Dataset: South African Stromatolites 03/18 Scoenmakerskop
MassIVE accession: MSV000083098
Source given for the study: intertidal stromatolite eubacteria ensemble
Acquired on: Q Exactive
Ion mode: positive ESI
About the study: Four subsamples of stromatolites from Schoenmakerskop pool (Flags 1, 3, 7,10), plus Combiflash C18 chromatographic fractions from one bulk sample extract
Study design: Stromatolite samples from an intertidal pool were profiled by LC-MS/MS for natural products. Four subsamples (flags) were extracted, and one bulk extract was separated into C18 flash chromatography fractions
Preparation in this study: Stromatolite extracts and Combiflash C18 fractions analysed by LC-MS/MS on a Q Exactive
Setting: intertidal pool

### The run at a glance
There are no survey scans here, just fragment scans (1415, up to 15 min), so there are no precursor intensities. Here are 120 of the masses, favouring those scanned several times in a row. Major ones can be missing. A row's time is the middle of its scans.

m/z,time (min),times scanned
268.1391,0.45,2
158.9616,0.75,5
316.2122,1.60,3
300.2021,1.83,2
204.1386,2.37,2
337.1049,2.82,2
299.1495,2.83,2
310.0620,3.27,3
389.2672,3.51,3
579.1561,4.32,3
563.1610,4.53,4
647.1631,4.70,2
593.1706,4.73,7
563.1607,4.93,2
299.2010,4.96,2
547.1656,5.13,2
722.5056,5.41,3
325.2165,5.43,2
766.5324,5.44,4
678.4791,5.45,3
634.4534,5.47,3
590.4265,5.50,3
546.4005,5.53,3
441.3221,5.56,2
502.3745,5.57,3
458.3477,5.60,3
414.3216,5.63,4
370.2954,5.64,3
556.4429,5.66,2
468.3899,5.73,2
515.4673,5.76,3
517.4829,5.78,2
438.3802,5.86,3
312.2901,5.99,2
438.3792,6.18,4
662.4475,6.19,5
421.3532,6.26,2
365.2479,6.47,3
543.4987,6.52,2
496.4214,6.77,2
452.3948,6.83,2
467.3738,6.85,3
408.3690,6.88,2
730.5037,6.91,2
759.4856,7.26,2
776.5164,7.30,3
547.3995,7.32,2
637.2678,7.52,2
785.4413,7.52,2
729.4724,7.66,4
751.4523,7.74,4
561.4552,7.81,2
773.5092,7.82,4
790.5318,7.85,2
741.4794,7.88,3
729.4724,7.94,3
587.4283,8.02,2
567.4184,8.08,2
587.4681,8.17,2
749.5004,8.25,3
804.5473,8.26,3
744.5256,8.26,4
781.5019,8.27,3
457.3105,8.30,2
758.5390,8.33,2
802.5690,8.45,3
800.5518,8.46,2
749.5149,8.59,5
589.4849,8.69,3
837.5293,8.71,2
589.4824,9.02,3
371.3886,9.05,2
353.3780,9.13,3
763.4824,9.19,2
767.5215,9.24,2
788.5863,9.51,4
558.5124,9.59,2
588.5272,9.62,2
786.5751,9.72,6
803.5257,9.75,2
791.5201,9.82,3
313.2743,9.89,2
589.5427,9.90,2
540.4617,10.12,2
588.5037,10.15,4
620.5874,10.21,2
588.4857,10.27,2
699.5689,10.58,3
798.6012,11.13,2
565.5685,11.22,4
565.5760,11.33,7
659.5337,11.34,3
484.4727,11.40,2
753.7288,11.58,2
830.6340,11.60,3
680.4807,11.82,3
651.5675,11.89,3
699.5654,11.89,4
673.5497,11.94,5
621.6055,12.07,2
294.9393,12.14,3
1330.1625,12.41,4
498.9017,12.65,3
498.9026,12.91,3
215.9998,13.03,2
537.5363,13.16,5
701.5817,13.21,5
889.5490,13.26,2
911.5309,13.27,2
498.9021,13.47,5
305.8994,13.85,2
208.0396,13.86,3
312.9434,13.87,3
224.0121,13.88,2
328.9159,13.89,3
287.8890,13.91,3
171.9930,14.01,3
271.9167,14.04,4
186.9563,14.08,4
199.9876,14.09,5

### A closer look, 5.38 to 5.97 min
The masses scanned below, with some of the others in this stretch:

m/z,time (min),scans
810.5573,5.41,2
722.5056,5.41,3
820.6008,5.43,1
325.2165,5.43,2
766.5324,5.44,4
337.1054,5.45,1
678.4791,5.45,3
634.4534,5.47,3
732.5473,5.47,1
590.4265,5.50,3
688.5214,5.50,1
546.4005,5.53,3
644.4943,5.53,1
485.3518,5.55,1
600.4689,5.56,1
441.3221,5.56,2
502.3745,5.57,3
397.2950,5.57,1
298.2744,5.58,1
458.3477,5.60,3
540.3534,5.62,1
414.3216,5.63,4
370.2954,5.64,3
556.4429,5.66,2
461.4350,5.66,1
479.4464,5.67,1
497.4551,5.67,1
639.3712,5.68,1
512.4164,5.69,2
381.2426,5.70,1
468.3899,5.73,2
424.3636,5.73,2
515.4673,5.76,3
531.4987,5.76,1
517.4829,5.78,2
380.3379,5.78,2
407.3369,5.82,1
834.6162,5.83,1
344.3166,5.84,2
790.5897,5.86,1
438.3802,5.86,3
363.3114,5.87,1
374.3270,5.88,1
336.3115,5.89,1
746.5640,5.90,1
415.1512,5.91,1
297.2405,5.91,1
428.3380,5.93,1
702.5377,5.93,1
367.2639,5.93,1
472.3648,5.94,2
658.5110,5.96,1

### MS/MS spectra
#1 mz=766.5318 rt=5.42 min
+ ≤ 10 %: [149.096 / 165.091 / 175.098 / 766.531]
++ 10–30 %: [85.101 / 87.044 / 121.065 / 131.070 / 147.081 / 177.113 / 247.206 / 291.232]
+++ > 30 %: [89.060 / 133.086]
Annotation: [M+NH4]+ of C39H72O13; a weak lead is CCCCCCCCCc1ccc(OCCOCCOCCOCCOCCOCCOCCOCCOCCOCCOCCOCCO)cc1 or something close to it. Estimated probability 0.52.
Assigned peaks:
- 766.531 C39H76NO13+ (precursor)
- 291.232 C19H31O2+
- 247.206 C17H27O+
- 177.113 C8H17O4+
- 175.098 C8H15O4+
- 165.091 C10H13O2+
- 149.096 C10H13O+
- 147.081 C10H11O+
- 133.086 C6H13O3+
- 131.070 C6H11O3+
- 121.065 C8H9O+
- 89.060 C4H9O2+
- 87.044 C4H7O2+
- 85.101 C6H13+
Structure candidates for C39H72O13 [M+NH4]+, most likely first:
- CCCCCCCCCc1ccc(OCCOCCOCCOCCOCCOCCOCCOCCOCCOCCOCCOCCO)cc1 (0.33)
- CCCCCCC(C)(C)c1ccc(OCCOCCOCCOCCOCCOCCOCCOCCOCCOCCOCCOCCO)cc1 (0.04)
- something else (0.63)

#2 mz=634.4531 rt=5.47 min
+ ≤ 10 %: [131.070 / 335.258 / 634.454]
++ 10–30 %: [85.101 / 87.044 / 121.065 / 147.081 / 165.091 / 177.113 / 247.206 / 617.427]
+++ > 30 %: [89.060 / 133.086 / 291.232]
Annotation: Neutral formula C33H60O10 ([M+NH4]+); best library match Nonoxynol-9, SMILES CCCCCCCCCc1ccc(OCCOCCOCCOCCOCCOCCOCCOCCOCCO)cc1. Compound class: Benzenoids > Phenol ethers.
Assigned peaks:
- 634.454 C33H64NO10+ (precursor)
- 617.427 C33H61O10+ (loss of NH3)
- 335.258 C21H35O3+ (piece *CCOCCOCCOc1ccc(CCCCCCCCC)cc1)
- 291.232 C19H31O2+ (piece *CCOCCOc1ccc(CCCCCCCCC)cc1)
- 247.206 C17H27O+ (piece *CCOc1ccc(CCCCCCCCC)cc1)
- 177.113 C8H17O4+ (piece *CCOCCOCCOCCO)
- 165.091 C10H13O2+
- 147.081 C10H11O+
- 133.086 C6H13O3+ (piece *CCOCCOCCO)
- 131.070 C6H11O3+
- 121.065 C8H9O+
- 89.060 C4H9O2+ (piece *CCOCCO)
- 87.044 C4H7O2+
- 85.101 C6H13+ (piece *CCCCCC)

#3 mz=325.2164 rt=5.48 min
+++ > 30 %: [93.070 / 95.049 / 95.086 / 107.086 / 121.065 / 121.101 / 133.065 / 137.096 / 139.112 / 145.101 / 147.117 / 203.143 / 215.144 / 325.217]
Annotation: Ion formula C22H29O2+; adduct and structure open. Estimated probability 1.00.
Assigned peaks:
- 325.217 C22H29O2+ (precursor)
- 215.144 C15H19O+
- 203.143 C14H19O+
- 147.117 C11H15+
- 145.101 C11H13+
- 139.112 C9H15O+
- 137.096 C9H13O+
- 133.065 C9H9O+
- 121.101 C9H13+
- 121.065 C8H9O+
- 107.086 C8H11+
- 95.086 C7H11+
- 95.049 C6H7O+
- 93.070 C7H9+

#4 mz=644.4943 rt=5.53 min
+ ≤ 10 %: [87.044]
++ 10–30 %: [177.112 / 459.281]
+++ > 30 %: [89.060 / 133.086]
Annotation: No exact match. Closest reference: Polidocanol, CCCCCCCCCCCCOCCOCCOCCOCCOCCOCCOCCOCCOCCO ([M+NH4]+ 600.4681), shifted by +44.0262 (+C2H4O). Ion C32H70NO11+, neutral C32H66O11. The link is tentative.
Assigned peaks:
- 459.281 C20H43O11+
- 177.112 C8H17O4+
- 133.086 C6H13O3+
- 89.060 C4H9O2+
- 87.044 C4H7O2+

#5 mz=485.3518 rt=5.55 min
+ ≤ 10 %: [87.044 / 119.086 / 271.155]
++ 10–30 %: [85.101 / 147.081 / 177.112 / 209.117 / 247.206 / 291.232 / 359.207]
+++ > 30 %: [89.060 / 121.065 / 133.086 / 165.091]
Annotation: Fragments with one fitting formula: 133.086 C6H13O3+, 121.065 C8H9O+, 119.086 C9H11+, 89.060 C4H9O2+, 87.044 C4H7O2+, 85.101 C6H13+. Often a marker: 133.086 (polyethylene glycol unit), 89.060 (polyethylene glycol unit); isomers are possible.

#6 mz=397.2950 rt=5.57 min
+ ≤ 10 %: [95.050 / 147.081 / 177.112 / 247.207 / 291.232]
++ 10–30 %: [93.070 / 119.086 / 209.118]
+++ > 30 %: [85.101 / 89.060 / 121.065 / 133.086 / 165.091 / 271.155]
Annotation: Ion C23H41O5+, likely [M+H]+ of C23H40O5; structure open. Estimated probability 1.00.
Assigned peaks:
- 291.232 C19H31O2+
- 271.155 C14H23O5+
- 247.207 C17H27O+
- 209.118 C12H17O3+
- 165.091 C10H13O2+
- 147.081 C10H11O+
- 121.065 C8H9O+
- 119.086 C9H11+
- 95.050 C6H7O+
- 93.070 C7H9+
- 85.101 C6H13+
Structure candidates for C23H40O5 [M+H]+, most likely first:
- CCCCCCC(C)(C)c1ccc(OCCOCCOCCOCCO)cc1 (0.25)
- nonoxynol 4, CCCCCCCCCc1ccc(OCCOCCOCCOCCO)cc1 (0.19)
- something else (0.56)

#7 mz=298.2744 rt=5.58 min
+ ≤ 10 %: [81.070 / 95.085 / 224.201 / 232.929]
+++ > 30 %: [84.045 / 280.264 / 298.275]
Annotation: Ion C18H36NO2+, likely [M+H]+ of C18H35NO2; structure open. Estimated probability 0.79.
Assigned peaks:
- 298.275 C18H36NO2+ (precursor)
- 280.264 C18H34NO+ (loss of H2O)
- 224.201 C14H26NO+ (loss of C4H10O)
- 95.085 C7H11+
- 84.045 C4H6NO+
- 81.070 C6H9+

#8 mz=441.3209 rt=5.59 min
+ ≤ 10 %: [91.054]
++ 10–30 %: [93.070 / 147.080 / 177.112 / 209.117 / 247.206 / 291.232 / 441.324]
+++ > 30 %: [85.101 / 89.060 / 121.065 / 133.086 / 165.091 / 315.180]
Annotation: Ion C25H45O6+, likely [M+H]+ of C25H44O6; structure open. Estimated probability 0.98. Likely class: Benzene and substituted derivatives.
Assigned peaks:
- 441.324 C25H45O6+ (precursor)
- 315.180 C16H27O6+
- 291.232 C19H31O2+
- 247.206 C17H27O+
- 209.117 C12H17O3+
- 165.091 C10H13O2+
- 147.080 C10H11O+
- 121.065 C8H9O+
- 93.070 C7H9+
- 91.054 C7H7+
- 85.101 C6H13+
Structure candidates for C25H44O6 [M+H]+, most likely first:
- CCCCCCC(C)(C)c1ccc(OCCOCCOCCOCCOCCO)cc1 (0.23)
- CCCCCCCCCc1ccc(OCCOCCOCCOCCOCCO)cc1 (0.22)
- something else (0.55)

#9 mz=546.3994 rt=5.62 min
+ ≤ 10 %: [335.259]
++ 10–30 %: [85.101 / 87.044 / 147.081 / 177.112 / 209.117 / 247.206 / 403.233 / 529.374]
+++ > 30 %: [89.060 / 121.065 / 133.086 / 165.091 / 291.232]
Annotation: [M+NH4]+ of C29H52O8; a weak lead is CCCCCCCCCc1ccc(OCCOCCOCCOCCOCCOCCOCCO)cc1 or something close to it. Estimated probability 0.52. Likely class: Benzene and substituted derivatives.
Assigned peaks:
- 529.374 C29H53O8+ (loss of NH3)
- 403.233 C20H35O8+
- 291.232 C19H31O2+
- 247.206 C17H27O+
- 209.117 C12H17O3+
- 165.091 C10H13O2+
- 147.081 C10H11O+
- 121.065 C8H9O+
- 87.044 C4H7O2+
- 85.101 C6H13+
Structure candidates for C29H52O8 [M+NH4]+, most likely first:
- CCCCCCCCCc1ccc(OCCOCCOCCOCCOCCOCCOCCO)cc1 (0.22)
- CCCCCCC(C)(C)c1ccc(OCCOCCOCCOCCOCCOCCOCCO)cc1 (0.18)
- something else (0.60)

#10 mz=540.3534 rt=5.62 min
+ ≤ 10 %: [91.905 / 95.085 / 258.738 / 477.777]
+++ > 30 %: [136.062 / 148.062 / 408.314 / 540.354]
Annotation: Ion C30H46N5O4+, likely [M+H]+ of C30H45N5O4; structure open. Estimated probability 0.92.
Assigned peaks:
- 540.354 C30H46N5O4+ (precursor)
- 408.314 C25H38N5+
- 148.062 C6H6N5+
- 136.062 C5H6N5+
- 95.085 C7H11+
Structure candidates, most likely first:
- N6-Tuberculosinyladenosine, CC(=CCNc1ncnc2c1ncn2C1OC(CO)C(O)C1O)CCC1(C)C(C)CC=C2C1CCCC2(C)C as [M+H]+ (0.17)
- CC(=CCNc1ncnc2c1ncn2C1OC(CO)C(O)C1O)CCC1(C)C(C)CCC2(C)C(C)=CCCC21 as [M+H]+ (in silico) (0.03)
- 1-tuberculosinyladenosine, CC(=CC[n+]1cnc2c(ncn2C2OC(CO)C(O)C2O)c1N)CCC1(C)C(C)CC=C2C1CCCC2(C)C as [M]+ (0.03)
- something else (0.77)

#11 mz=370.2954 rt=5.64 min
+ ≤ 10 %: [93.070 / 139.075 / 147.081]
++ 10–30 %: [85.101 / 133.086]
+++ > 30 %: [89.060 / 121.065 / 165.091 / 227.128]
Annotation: Ion C21H40NO4+, likely [M+NH4]+ of C21H36O4; structure open. Estimated probability 0.99. Likely class: Phenol ethers.
Assigned peaks:
- 227.128 C12H19O4+
- 165.091 C10H13O2+
- 147.081 C10H11O+
- 139.075 C8H11O2+
- 121.065 C8H9O+
- 93.070 C7H9+
- 85.101 C6H13+
Structure candidates for C21H36O4 [M+NH4]+, most likely first:
- CCCCCCC(C)(C)c1ccc(OCCOCCOCCO)cc1 (0.29)
- something else (0.71)

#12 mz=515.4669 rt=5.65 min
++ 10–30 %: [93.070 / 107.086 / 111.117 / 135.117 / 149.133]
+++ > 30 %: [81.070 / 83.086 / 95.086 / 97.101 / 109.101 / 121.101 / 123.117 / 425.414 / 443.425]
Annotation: Ion C31H63O5+, likely [M+H]+ of C31H62O5; structure open. Estimated probability 0.98.
Assigned peaks:
- 443.425 C31H55O+
- 425.414 C31H53+
- 149.133 C11H17+
- 135.117 C10H15+
- 123.117 C9H15+
- 121.101 C9H13+
- 111.117 C8H15+
- 109.101 C8H13+
- 107.086 C8H11+
- 97.101 C7H13+
- 95.086 C7H11+
- 93.070 C7H9+
- 83.086 C6H11+
- 81.070 C6H9+
Structure candidates for C31H62O5 [M+H]+, most likely first:
- 2-[2,2,3,3-tetrakis(2-hydroxyethyl)cyclohenicosyl]ethanol, OCCC1CCCCCCCCCCCCCCCCCCC(CCO)(CCO)C1(CCO)CCO (0.12)
- [2,2,3,3-tetrakis(hydroxymethyl)cyclohexacosyl]methanol, OCC1CCCCCCCCCCCCCCCCCCCCCCCC(CO)(CO)C1(CO)CO (0.06)
- something else (0.82)

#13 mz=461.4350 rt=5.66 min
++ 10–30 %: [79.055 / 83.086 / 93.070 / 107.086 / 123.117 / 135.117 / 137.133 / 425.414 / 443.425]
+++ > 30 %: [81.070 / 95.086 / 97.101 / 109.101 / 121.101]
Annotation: Ion formula C31H57O2+; adduct and structure open. Estimated probability 0.99.
Assigned peaks:
- 443.425 C31H55O+ (loss of H2O)
- 425.414 C31H53+ (loss of 2 H2O)
- 137.133 C10H17+
- 135.117 C10H15+
- 123.117 C9H15+
- 121.101 C9H13+
- 109.101 C8H13+
- 107.086 C8H11+
- 97.101 C7H13+
- 95.086 C7H11+
- 93.070 C7H9+
- 83.086 C6H11+
- 81.070 C6H9+
- 79.055 C6H7+

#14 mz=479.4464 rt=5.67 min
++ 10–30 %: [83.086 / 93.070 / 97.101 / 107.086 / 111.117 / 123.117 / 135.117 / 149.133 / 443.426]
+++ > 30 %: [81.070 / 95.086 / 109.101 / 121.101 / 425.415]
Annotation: Ion formula C31H59O3+; adduct and structure open. Estimated probability 0.99.
Assigned peaks:
- 443.426 C31H55O+ (loss of 2 H2O)
- 425.415 C31H53+ (loss of 3 H2O)
- 149.133 C11H17+
- 135.117 C10H15+
- 123.117 C9H15+
- 121.101 C9H13+
- 111.117 C8H15+
- 109.101 C8H13+
- 107.086 C8H11+
- 97.101 C7H13+
- 95.086 C7H11+
- 93.070 C7H9+
- 83.086 C6H11+
- 81.070 C6H9+

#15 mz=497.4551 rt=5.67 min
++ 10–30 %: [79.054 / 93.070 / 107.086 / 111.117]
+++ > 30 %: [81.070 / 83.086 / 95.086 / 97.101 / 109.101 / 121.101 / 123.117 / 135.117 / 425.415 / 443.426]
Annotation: Ion formula C31H61O4+; adduct and structure open. Estimated probability 0.99.
Assigned peaks:
- 443.426 C31H55O+ (loss of 3 H2O)
- 425.415 C31H53+
- 135.117 C10H15+
- 123.117 C9H15+
- 121.101 C9H13+
- 111.117 C8H15+
- 109.101 C8H13+
- 107.086 C8H11+
- 97.101 C7H13+
- 95.086 C7H11+
- 93.070 C7H9+
- 83.086 C6H11+
- 81.070 C6H9+
- 79.054 C6H7+

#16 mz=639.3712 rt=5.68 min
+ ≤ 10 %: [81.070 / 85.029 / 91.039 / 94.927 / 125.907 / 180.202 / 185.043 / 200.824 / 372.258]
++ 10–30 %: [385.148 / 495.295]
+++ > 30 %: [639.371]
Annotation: Ion C32H56NaO11+, likely [M+Na]+ of C32H56O11; structure open. Another ion of the same compound would help confirm this. Estimated probability 0.71.
Assigned peaks:
- 639.371 C32H56NaO11+ (precursor)
- 385.148 C16H26NaO9+
- 91.039 C3H7O3+
- 85.029 C4H5O2+
- 81.070 C6H9+

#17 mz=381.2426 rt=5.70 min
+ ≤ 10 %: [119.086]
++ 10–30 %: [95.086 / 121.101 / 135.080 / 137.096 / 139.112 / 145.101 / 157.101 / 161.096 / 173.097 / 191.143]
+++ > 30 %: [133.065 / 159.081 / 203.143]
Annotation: Ion formula C25H33O3+; adduct and structure open. Estimated probability 0.99.
Assigned peaks:
- 203.143 C14H19O+
- 191.143 C13H19O+
- 173.097 C12H13O+
- 161.096 C11H13O+
- 159.081 C11H11O+
- 157.101 C12H13+
- 145.101 C11H13+
- 139.112 C9H15O+
- 137.096 C9H13O+
- 135.080 C9H11O+
- 133.065 C9H9O+
- 121.101 C9H13+
- 119.086 C9H11+
- 95.086 C7H11+

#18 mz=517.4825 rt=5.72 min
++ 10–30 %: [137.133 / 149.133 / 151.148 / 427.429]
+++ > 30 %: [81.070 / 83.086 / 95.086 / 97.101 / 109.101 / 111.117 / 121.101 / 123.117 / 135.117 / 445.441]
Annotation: Ion C31H65O5+, likely [M+H]+ of C31H64O5; structure open. Estimated probability 0.97. Likely class: Fatty Acyls.
Assigned peaks:
- 445.441 C31H57O+
- 427.429 C31H55+
- 151.148 C11H19+
- 149.133 C11H17+
- 137.133 C10H17+
- 135.117 C10H15+
- 123.117 C9H15+
- 121.101 C9H13+
- 111.117 C8H15+
- 109.101 C8H13+
- 97.101 C7H13+
- 95.086 C7H11+
- 83.086 C6H11+
- 81.070 C6H9+

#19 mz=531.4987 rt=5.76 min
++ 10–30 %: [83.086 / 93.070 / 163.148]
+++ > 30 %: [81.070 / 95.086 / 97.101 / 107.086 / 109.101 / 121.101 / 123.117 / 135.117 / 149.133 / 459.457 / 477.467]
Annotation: Ion C32H67O5+, likely [M+H]+ of C32H66O5; structure open. Estimated probability 0.95.
Assigned peaks:
- 477.467 C32H61O2+ (loss of 3 H2O)
- 459.457 C32H59O+
- 163.148 C12H19+
- 149.133 C11H17+
- 135.117 C10H15+
- 123.117 C9H15+
- 121.101 C9H13+
- 109.101 C8H13+
- 107.086 C8H11+
- 97.101 C7H13+
- 95.086 C7H11+
- 93.070 C7H9+
- 83.086 C6H11+
- 81.070 C6H9+

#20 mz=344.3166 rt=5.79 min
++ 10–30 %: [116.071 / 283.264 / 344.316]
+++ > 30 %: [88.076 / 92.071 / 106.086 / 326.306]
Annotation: [M+H]+ of C20H41NO3; probably N,N-bis(2-hydroxyethyl)hexadecanamide, CCCCCCCCCCCCCCCC(=O)N(CCO)CCO or a near isomer. Estimated probability 0.74. Likely class: Fatty Acyls.
Assigned peaks:
- 344.316 C20H42NO3+ (precursor)
- 326.306 C20H40NO2+ (loss of H2O)
- 283.264 C18H35O2+ (loss of C2H7NO)
- 116.071 C5H10NO2+
- 106.086 C4H12NO2+
- 92.071 C3H10NO2+
- 88.076 C4H10NO+

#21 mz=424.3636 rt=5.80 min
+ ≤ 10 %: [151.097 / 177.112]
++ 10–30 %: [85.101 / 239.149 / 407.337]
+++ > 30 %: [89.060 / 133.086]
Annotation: [M+NH4]+ of C22H46O6; probably Laureth-5, CCCCCCCCCCCCOCCOCCOCCOCCOCCO or a near isomer. Estimated probability 0.73.
Assigned peaks:
- 407.337 C22H47O6+ (loss of NH3)
- 239.149 C10H23O6+
- 151.097 C6H15O4+
- 85.101 C6H13+

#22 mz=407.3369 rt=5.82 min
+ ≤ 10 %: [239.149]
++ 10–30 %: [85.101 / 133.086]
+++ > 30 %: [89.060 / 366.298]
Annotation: [M+H]+ of C22H46O6; a weak lead is Laureth-5, CCCCCCCCCCCCOCCOCCOCCOCCOCCO or something close to it. Estimated probability 0.69. Likely class: Organooxygen compounds.
Assigned peaks:
- 239.149 C10H23O6+
- 85.101 C6H13+

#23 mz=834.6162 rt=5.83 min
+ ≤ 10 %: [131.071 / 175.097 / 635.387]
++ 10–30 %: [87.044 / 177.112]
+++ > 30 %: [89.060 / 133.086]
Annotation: [M+NH4]+ of C41H84O15; a weak lead is CCCCCCCCCCCCCOCCOCCOCCOCCOCCOCCOCCOCCOCCOCCOCCOCCOCCOCCO or something close to it. Estimated probability 0.51. Likely class: Organooxygen compounds.
Assigned peaks:
- 635.387 C28H59O15+
- 177.112 C8H17O4+
- 175.097 C8H15O4+
- 133.086 C6H13O3+
- 131.071 C6H11O3+
- 89.060 C4H9O2+
- 87.044 C4H7O2+
Structure candidates for C41H84O15 [M+NH4]+, most likely first:
- CCCCCCCCCCCCCOCCOCCOCCOCCOCCOCCOCCOCCOCCOCCOCCOCCOCCOCCO (0.37)
- CC(C)CCCCCCCCCCOCCOCCOCCOCCOCCOCCOCCOCCOCCOCCOCCOCCOCCOCCO (0.05)
- something else (0.58)

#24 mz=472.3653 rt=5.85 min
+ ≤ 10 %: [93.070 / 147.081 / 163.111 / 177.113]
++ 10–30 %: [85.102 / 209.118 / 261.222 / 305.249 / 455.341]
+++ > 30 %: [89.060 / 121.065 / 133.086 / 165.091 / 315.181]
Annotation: Ion C26H50NO6+, likely [M+NH4]+ of C26H46O6; structure open. Estimated probability 0.99. Likely class: Benzene and substituted derivatives.
Assigned peaks:
- 315.181 C16H27O6+
- 209.118 C12H17O3+
- 165.091 C10H13O2+
- 163.111 C11H15O+
- 147.081 C10H11O+
- 121.065 C8H9O+
- 93.070 C7H9+
- 85.102 C6H13+
Structure candidates for C26H46O6 [M+NH4]+, most likely first:
- CCCCCCCC(C)(C)c1ccc(OCCOCCOCCOCCOCCO)cc1 (in silico) (0.07)
- CCCCCCCCCCc1ccc(OCCOCCOCCOCCOCCO)cc1 (in silico) (0.06)
- something else (0.87)

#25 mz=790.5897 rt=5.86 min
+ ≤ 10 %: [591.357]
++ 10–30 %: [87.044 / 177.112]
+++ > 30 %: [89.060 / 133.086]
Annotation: Ion C39H84NO14+, likely [M+NH4]+ of C39H80O14; structure open. Estimated probability 0.77. Likely class: Organooxygen compounds.
Assigned peaks:
- 177.112 C8H17O4+
- 133.086 C6H13O3+
- 89.060 C4H9O2+
- 87.044 C4H7O2+

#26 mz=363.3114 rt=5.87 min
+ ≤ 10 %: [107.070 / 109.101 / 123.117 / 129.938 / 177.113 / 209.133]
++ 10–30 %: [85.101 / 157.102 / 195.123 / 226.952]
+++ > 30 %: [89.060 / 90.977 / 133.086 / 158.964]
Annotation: Fragments with one fitting formula: 157.102 C12H13+, 133.086 C6H13O3+, 123.117 C9H15+, 89.060 C4H9O2+, 85.101 C6H13+. Often a marker: 133.086 (polyethylene glycol unit), 89.060 (polyethylene glycol unit); isomers are possible.

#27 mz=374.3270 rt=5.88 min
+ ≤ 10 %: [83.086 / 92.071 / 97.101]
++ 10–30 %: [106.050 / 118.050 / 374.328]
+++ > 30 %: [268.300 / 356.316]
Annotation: Ion C21H44NO4+, likely [M+H]+ of C21H43NO4; structure open. Estimated probability 0.98.
Assigned peaks:
- 374.328 C21H44NO4+ (precursor)
- 356.316 C21H42NO3+ (loss of H2O)
- 268.300 C18H38N+
- 118.050 C4H8NO3+
- 106.050 C3H8NO3+
- 97.101 C7H13+
- 92.071 C3H10NO2+
- 83.086 C6H11+

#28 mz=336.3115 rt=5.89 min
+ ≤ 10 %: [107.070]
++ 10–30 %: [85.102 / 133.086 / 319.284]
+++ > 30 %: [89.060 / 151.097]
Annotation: [M+NH4]+ of C18H38O4; a weak lead is Triethylene Glycol Monododecyl Ether, CCCCCCCCCCCCOCCOCCOCCO or something close to it. Estimated probability 0.62. Likely class: Organooxygen compounds.
Assigned peaks:
- 319.284 C18H39O4+ (loss of NH3)
- 151.097 C6H15O4+
- 107.070 C4H11O3+
- 85.102 C6H13+

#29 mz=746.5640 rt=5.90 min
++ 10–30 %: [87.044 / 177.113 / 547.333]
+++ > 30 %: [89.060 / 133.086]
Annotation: Best ion formula, uncertain: C37H80NO13+. Estimated probability 0.66.
Assigned peaks:
- 547.333 C24H51O13+
- 177.113 C8H17O4+
- 133.086 C6H13O3+
- 89.060 C4H9O2+
- 87.044 C4H7O2+
Structure candidates for C37H76O13 [M+NH4]+, most likely first:
- CCCCCCCCCCCCCOCCOCCOCCOCCOCCOCCOCCOCCOCCOCCOCCOCCO (0.16)
- CCCCCCCCCCCC(C)OCCOCCOCCOCCOCCOCCOCCOCCOCCOCCOCCOCCO (in silico) (0.06)
- something else (0.78)

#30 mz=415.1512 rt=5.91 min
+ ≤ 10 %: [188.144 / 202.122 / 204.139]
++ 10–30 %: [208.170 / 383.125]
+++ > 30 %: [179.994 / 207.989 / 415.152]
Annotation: Ion C22H27N2O2S2+, likely [M+H]+ of C22H26N2O2S2; structure open. Estimated probability 0.98. Likely class: Benzothiazoles.
Assigned peaks:
- 415.152 C22H27N2O2S2+ (precursor)
- 383.125 C21H23N2OS2+ (loss of CH4O)
- 208.170 C13H22NO+
- 207.989 C9H6NOS2+
- 204.139 C13H18NO+
- 202.122 C13H16NO+
- 188.144 C13H18N+
- 179.994 C8H6NS2+
Structure candidates for C22H26N2O2S2 [M+H]+, most likely first:
- CCc1cccc(C)c1N(C(=O)CSc1nc2ccccc2s1)C(C)COC (0.44)
- something else (0.56)

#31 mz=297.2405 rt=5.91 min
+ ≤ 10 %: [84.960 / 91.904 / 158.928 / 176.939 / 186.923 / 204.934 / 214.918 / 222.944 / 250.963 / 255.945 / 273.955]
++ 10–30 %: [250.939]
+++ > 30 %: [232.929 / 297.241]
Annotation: Likely inorganic or metal-containing ion. Estimated probability 0.80.

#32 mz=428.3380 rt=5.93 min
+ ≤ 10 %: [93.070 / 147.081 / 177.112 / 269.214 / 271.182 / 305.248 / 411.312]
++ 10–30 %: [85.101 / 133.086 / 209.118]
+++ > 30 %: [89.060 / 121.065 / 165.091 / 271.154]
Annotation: Ion formula C24H46NO5+; adduct and structure open. Estimated probability 1.00.
Assigned peaks:
- 411.312 C24H43O5+ (loss of NH3)
- 271.154 C14H23O5+
- 209.118 C12H17O3+
- 165.091 C10H13O2+
- 147.081 C10H11O+
- 121.065 C8H9O+
- 93.070 C7H9+
- 85.101 C6H13+

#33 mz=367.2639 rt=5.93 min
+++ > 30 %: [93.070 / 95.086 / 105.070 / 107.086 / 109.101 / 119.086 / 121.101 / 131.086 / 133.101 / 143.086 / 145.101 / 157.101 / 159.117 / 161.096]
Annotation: Ion formula C25H35O2+; adduct and structure open. Estimated probability 0.99.
Assigned peaks:
- 161.096 C11H13O+
- 159.117 C12H15+
- 157.101 C12H13+
- 145.101 C11H13+
- 143.086 C11H11+
- 133.101 C10H13+
- 131.086 C10H11+
- 121.101 C9H13+
- 119.086 C9H11+
- 109.101 C8H13+
- 107.086 C8H11+
- 105.070 C8H9+
- 95.086 C7H11+
- 93.070 C7H9+
Structure candidates, most likely first:
- CC(C=O)=CC=CC=C(C)C=CC=C(C)C=CC1C(C)=CC(O)CC1(C)C as [M+H]+ (0.19)
- CC(C=O)=CC=CC=C(C)C=CC=C(C)C=CC1(O)C(C)(C)CCCC1(C)O as [M+H-H2O]+ (0.08)
- something else (0.73)

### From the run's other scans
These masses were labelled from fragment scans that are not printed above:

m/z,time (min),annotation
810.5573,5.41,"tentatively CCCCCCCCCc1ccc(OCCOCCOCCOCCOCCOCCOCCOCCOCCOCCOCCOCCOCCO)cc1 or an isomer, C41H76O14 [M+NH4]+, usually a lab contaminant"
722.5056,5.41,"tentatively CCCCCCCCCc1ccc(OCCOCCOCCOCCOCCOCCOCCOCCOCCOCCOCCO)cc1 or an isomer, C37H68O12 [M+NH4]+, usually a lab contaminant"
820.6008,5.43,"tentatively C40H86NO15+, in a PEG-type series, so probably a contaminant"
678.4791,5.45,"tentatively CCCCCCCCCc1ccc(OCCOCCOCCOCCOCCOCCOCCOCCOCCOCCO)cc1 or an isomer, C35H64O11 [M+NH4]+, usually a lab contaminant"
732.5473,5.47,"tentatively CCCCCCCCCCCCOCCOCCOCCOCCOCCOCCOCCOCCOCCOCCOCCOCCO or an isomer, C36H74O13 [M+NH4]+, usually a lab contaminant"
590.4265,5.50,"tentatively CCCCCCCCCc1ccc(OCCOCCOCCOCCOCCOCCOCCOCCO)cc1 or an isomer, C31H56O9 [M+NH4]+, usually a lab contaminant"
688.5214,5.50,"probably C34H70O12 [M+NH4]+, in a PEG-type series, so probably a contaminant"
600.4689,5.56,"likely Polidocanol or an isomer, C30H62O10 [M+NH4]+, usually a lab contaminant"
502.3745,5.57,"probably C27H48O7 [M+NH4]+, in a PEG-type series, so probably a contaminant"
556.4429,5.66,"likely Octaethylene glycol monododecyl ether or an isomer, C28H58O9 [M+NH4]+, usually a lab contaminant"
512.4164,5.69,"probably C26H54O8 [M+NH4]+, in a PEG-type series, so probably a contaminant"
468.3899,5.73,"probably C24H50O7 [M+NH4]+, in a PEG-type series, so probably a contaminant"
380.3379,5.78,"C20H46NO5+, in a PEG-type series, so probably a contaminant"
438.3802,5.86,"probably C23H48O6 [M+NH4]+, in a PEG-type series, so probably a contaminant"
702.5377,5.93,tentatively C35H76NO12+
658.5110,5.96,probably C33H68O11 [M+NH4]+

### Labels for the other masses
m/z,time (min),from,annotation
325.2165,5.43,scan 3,C22H29O2+
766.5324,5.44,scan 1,"tentatively CCCCCCCCCc1ccc(OCCOCCOCCOCCOCCOCCOCCOCCOCCOCCOCCOCCO)cc1 or an isomer, C39H72O13 [M+NH4]+, usually a lab contaminant"
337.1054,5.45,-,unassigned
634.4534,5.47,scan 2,"putatively Nonoxynol-9, C33H60O10 [M+NH4]+, usually a lab contaminant"
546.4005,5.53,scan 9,"tentatively CCCCCCCCCc1ccc(OCCOCCOCCOCCOCCOCCOCCO)cc1 or an isomer, C29H52O8 [M+NH4]+, usually a lab contaminant"
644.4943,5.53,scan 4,"probably C32H66O11 [M+NH4]+, in a PEG-type series, so probably a contaminant"
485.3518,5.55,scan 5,unassigned
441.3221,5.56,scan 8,probably C25H44O6 [M+H]+
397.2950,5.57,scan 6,probably C23H40O5 [M+H]+
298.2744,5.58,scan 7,probably C18H35NO2 [M+H]+
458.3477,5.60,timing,probably [M+NH4]+ of the molecule that gives 441.3221 (C25H44O6)
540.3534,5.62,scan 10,probably C30H45N5O4 [M+H]+
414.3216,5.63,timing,probably [M+NH4]+ of the molecule that gives 397.2950 (C23H40O5)
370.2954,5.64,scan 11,"probably C21H36O4 [M+NH4]+, in a PEG-type series, so probably a contaminant"
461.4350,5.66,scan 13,C31H57O2+
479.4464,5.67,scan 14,C31H59O3+
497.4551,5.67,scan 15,C31H61O4+
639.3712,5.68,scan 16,probably C32H56O11 [M+Na]+
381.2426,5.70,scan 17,C25H33O3+
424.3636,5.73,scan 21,"likely Laureth-5 or an isomer, C22H46O6 [M+NH4]+, usually a lab contaminant"
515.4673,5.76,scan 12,probably C31H62O5 [M+H]+
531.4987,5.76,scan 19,probably C32H66O5 [M+H]+
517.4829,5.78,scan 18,probably C31H64O5 [M+H]+
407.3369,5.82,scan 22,"tentatively Laureth-5 or an isomer, C22H46O6 [M+H]+, usually a lab contaminant"
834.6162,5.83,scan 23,"tentatively CCCCCCCCCCCCCOCCOCCOCCOCCOCCOCCOCCOCCOCCOCCOCCOCCOCCOCCO or an isomer, C41H84O15 [M+NH4]+, usually a lab contaminant"
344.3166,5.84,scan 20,"likely N,N-bis(2-hydroxyethyl)hexadecanamide or an isomer, C20H41NO3 [M+H]+, usually a lab contaminant"
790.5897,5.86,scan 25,probably C39H80O14 [M+NH4]+
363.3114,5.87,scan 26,unassigned
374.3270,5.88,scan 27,probably C21H43NO4 [M+H]+
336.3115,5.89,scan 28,"tentatively Triethylene Glycol Monododecyl Ether or an isomer, C18H38O4 [M+NH4]+, usually a lab contaminant"
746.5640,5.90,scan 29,tentatively C37H80NO13+
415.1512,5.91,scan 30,probably C22H26N2O2S2 [M+H]+
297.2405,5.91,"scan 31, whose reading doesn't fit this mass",unassigned
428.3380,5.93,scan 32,C24H46NO5+
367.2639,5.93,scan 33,C25H35O2+
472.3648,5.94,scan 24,probably C26H46O6 [M+NH4]+

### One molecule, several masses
- At 5.56 min, 2 masses probably come from one molecule, C25H44O6: 441.3221 [M+H]+ and 458.3477 [M+NH4]+.
- At 5.57 min, 2 masses probably come from one molecule, C23H40O5: 397.2950 [M+H]+ and 414.3216 [M+NH4]+.